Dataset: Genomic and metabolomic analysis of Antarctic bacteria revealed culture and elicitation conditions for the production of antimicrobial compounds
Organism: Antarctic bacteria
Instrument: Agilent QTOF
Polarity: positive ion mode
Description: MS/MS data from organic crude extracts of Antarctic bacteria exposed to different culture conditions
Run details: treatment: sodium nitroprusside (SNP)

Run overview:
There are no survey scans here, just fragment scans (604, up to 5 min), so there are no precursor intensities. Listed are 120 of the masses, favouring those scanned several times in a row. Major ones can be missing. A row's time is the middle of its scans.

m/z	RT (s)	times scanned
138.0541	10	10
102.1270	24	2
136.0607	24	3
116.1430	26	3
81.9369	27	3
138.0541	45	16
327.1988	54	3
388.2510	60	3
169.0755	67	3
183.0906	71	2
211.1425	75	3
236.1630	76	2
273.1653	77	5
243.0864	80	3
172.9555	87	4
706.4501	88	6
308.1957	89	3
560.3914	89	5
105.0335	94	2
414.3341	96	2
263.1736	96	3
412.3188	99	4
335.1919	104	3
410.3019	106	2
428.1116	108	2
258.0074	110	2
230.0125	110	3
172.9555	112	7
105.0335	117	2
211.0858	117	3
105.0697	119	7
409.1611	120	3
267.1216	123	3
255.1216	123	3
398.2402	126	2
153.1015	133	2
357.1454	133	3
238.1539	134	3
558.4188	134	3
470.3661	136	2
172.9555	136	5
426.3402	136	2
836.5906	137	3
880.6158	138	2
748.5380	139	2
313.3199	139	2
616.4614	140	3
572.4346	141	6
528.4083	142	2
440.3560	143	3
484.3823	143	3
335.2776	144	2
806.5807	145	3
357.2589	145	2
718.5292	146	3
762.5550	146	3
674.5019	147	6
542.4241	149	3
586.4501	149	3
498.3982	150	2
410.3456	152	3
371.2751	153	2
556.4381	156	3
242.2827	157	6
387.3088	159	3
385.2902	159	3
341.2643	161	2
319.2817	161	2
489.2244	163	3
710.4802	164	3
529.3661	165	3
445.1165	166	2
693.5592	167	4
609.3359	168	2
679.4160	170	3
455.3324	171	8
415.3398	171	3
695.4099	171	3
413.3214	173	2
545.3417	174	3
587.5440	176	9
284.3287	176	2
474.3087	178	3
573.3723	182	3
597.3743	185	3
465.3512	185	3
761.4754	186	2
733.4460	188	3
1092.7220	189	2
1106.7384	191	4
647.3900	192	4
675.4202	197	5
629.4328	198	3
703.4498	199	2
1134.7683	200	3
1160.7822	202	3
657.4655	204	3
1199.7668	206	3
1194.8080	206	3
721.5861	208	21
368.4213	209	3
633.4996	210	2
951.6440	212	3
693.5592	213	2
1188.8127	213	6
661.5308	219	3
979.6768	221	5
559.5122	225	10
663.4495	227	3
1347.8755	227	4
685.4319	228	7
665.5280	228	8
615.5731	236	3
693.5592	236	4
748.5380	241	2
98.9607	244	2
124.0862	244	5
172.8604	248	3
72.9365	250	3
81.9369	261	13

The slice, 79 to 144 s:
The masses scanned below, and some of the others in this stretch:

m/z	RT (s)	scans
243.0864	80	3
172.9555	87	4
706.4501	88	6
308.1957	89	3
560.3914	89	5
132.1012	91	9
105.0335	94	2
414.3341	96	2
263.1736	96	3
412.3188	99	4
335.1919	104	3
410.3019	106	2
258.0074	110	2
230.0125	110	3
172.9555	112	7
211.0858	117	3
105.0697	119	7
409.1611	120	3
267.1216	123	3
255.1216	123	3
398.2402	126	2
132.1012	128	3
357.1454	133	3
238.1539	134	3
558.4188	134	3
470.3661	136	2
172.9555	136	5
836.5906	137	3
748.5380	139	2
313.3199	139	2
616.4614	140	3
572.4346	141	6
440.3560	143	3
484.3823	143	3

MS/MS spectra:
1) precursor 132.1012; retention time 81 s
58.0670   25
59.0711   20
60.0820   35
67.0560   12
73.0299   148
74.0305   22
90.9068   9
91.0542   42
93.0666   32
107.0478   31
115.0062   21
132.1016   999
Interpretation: The ion is C6H14NO2+. A better scan would help confirm this.

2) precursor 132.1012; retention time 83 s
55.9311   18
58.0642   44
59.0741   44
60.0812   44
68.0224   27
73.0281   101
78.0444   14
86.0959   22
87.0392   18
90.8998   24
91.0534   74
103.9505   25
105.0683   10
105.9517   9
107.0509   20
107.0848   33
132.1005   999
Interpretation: Likely formula C6H13NO2 ([M+H]+, ion C6H14NO2+).

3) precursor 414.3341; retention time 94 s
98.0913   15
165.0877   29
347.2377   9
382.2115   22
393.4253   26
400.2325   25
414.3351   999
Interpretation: Best ion formula, uncertain: C27H44NO2+. A better scan would help confirm this.

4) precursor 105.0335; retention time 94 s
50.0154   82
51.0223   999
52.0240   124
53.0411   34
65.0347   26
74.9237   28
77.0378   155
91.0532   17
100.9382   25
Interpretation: Best ion formula, uncertain: C7H5O+.
Structure candidates for C7H4O [M+H]+, most likely first:
  15% bicyclo[4.1.0]hepta-1,3,5-trien-7-one, O=c1c2ccccc12
  6% C#CC=CC#CC=O (in silico)
  3% bicyclo[2.2.0]hexa-1(4),2,5-triene-2-carbaldehyde, O=Cc1cc2ccc1=2
  76% other
Peak formulas, by exact mass:
  51.0223 C4H3+
  77.0378 C6H5+

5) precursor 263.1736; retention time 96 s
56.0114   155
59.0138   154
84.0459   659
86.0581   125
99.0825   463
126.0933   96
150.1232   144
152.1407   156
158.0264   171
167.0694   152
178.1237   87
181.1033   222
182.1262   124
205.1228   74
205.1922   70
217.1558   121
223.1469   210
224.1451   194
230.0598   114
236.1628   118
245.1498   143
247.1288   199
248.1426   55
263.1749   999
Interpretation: Mass differences fit HCN to 236.1628. Low-mass fragments fit 86.0581 C4H8NO+, 59.0138 C2H3O2+, 56.0114 C2H2NO+.

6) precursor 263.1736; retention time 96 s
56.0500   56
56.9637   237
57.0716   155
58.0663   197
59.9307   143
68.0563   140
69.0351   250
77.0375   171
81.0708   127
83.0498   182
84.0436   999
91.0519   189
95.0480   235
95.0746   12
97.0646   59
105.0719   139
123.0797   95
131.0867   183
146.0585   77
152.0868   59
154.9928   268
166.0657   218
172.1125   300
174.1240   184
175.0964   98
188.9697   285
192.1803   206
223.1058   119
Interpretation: Best ion formula, uncertain: C15H23N2O2+. Some main peaks are unassigned, so the spectrum may be mixed.

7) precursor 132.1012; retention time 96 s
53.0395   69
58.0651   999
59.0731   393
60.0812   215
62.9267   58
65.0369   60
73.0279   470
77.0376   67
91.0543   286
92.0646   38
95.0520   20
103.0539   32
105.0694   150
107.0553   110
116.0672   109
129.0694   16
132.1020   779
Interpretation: The ion is C6H14NO2+. Class: Organonitrogen compounds.
Structure candidates for C6H13NO2 [M+H]+, most likely first:
  43% Beta-alanine betaine, C[N+](C)(C)CCC(=O)[O-]
  57% other
Peak formulas, by exact mass:
  53.0395 C4H5+
  58.0651 C3H8N+
  60.0812 C3H10N+
  65.0369 C5H5+
  73.0279 C3H5O2+
  132.1020 C6H14NO2+ (precursor)

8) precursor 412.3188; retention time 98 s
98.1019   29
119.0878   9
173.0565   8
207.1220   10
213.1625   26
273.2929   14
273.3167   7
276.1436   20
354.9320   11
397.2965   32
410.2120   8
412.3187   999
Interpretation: Best ion formula, uncertain: C27H42NO2+.

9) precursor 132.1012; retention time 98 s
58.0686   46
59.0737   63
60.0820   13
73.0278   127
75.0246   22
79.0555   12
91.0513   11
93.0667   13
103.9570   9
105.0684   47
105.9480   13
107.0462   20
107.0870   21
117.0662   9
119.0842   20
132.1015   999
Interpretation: The ion is C6H14NO2+. A better scan would help confirm this.

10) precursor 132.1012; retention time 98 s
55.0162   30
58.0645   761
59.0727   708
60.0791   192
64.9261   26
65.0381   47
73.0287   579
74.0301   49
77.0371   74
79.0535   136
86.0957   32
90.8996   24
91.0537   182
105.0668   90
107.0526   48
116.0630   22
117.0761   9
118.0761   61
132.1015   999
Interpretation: Likely formula C6H13NO2 ([M+H]+, ion C6H14NO2+).
Structure candidates for C6H13NO2 [M+H]+, most likely first:
  54% Beta-alanine betaine, C[N+](C)(C)CCC(=O)[O-]
  46% other
Peak formulas, by exact mass:
  58.0645 C3H8N+
  60.0791 C3H10N+
  65.0381 C5H5+
  73.0287 C3H5O2+
  79.0535 C6H7+
  86.0957 C5H12N+
  132.1015 C6H14NO2+ (precursor)

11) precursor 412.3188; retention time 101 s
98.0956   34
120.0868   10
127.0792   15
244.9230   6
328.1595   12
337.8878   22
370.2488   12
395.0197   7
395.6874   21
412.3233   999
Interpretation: The ion is C27H42NO2+. A better scan would help confirm this.

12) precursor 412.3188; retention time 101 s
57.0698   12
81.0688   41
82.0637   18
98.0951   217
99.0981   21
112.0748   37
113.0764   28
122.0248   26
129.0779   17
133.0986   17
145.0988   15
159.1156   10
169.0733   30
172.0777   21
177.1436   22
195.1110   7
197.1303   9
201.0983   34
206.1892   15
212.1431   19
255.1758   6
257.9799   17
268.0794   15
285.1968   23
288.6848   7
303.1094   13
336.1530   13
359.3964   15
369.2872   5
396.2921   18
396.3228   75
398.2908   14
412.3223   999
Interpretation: The ion is C27H42NO2+.
Peak formulas, by exact mass:
  57.0698 C4H9+
  81.0688 C6H9+
  82.0637 C5H8N+
  98.0951 C6H12N+
  112.0748 C6H10NO+
  122.0248 C6H4NO2+
  159.1156 C12H15+
  197.1303 C15H17+
  206.1892 C14H24N+
  212.1431 C15H18N+
  396.2921 C26H38NO2+
  412.3223 C27H42NO2+ (precursor)

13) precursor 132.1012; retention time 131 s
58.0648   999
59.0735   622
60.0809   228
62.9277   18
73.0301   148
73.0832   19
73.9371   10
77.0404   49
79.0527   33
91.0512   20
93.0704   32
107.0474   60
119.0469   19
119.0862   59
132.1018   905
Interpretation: Likely formula C6H13NO2 ([M+H]+, ion C6H14NO2+).
Structure candidates for C6H13NO2 [M+H]+, most likely first:
  56% Beta-alanine betaine, C[N+](C)(C)CCC(=O)[O-]
  44% other
Peak formulas, by exact mass:
  58.0648 C3H8N+
  60.0809 C3H10N+
  132.1018 C6H14NO2+ (precursor)

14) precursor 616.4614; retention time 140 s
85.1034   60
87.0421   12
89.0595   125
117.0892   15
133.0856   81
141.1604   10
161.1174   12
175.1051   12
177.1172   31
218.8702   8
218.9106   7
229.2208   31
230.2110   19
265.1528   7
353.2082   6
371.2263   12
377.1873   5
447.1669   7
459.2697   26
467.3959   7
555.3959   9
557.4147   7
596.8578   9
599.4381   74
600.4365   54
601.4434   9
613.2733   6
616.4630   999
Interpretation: Likely formula C30H62O11 ([M+NH4]+, ion C30H66NO11+). Class: Organooxygen compounds.
Structure candidates for C30H62O11 [M+NH4]+, most likely first:
  46% CCCCCCCCCCOCCOCCOCCOCCOCCOCCOCCOCCOCCOCCO
  54% other
Peak formulas, by exact mass:
  89.0595 C4H9O2+
  117.0892 C6H13O2+
  133.0856 C6H13O3+
  161.1174 C8H17O3+
  230.2110 C13H28NO2+
  371.2263 C16H35O9+
  599.4381 C30H63O11+
  616.4630 C30H66NO11+ (precursor)

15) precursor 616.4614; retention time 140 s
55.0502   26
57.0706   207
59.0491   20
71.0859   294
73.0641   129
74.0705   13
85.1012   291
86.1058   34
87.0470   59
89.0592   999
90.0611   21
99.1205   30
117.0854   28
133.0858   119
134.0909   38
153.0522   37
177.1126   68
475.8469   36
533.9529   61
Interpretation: Likely formula C30H62O11 ([M+NH4]+, ion C30H66NO11+). Class: Organooxygen compounds.
Structure candidates for C30H62O11 [M+NH4]+, most likely first:
  46% CCCCCCCCCCOCCOCCOCCOCCOCCOCCOCCOCCOCCOCCO
  54% other
Peak formulas, by exact mass:
  57.0706 C4H9+
  71.0859 C5H11+
  73.0641 C4H9O+
  85.1012 C6H13+
  89.0592 C4H9O2+
  133.0858 C6H13O3+
  177.1126 C8H17O4+

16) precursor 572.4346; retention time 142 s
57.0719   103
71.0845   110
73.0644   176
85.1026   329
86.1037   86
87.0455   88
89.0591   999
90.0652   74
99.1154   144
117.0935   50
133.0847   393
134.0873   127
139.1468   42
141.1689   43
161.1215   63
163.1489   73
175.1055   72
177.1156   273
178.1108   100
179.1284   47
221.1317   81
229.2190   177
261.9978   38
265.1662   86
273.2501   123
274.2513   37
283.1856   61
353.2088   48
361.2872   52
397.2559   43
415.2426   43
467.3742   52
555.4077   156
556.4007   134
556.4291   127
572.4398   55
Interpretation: The ion is C28H62NO10+. Class: Organooxygen compounds.
Peak formulas, by exact mass:
  71.0845 C5H11+
  73.0644 C4H9O+
  89.0591 C4H9O2+
  99.1154 C7H15+
  133.0847 C6H13O3+
  139.1468 C10H19+
  163.1489 C12H19+
  179.1284 C8H19O4+
  221.1317 C17H17+
  555.4077 C28H59O10+
  556.4007 C27H58NO10+
  572.4398 C28H62NO10+ (precursor)

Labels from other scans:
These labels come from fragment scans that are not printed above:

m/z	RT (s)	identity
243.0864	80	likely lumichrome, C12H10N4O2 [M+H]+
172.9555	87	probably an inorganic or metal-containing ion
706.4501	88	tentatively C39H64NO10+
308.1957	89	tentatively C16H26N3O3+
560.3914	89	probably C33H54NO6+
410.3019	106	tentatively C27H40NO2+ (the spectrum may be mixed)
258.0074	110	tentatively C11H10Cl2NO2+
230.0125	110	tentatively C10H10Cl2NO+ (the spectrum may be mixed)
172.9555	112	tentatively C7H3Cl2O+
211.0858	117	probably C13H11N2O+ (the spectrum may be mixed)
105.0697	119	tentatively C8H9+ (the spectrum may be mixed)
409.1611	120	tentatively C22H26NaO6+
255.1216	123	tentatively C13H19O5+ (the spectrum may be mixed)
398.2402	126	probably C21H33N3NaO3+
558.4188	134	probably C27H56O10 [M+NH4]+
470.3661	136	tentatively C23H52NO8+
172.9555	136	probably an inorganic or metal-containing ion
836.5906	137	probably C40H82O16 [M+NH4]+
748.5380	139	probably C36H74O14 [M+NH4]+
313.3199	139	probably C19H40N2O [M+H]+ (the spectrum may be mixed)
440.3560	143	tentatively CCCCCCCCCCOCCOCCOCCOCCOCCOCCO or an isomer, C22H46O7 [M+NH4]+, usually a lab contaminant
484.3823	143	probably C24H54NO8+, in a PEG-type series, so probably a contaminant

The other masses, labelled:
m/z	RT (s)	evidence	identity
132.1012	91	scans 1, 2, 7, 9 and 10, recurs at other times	probably C6H13NO2 [M+H]+ (perhaps background, or a peak's tail)
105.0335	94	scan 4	tentatively C7H5O+
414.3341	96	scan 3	tentatively C27H44NO2+
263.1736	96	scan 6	tentatively C15H23N2O2+ (the spectrum may be mixed)
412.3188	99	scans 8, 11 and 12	tentatively C27H42NO2+
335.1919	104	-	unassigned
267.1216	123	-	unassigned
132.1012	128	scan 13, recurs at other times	probably C6H13NO2 [M+H]+ (perhaps background, or a peak's tail)
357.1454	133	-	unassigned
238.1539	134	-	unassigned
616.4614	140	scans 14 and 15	probably C30H62O11 [M+NH4]+, in a PEG-type series, so probably a contaminant
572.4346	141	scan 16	C28H62NO10+, in a PEG-type series, so probably a contaminant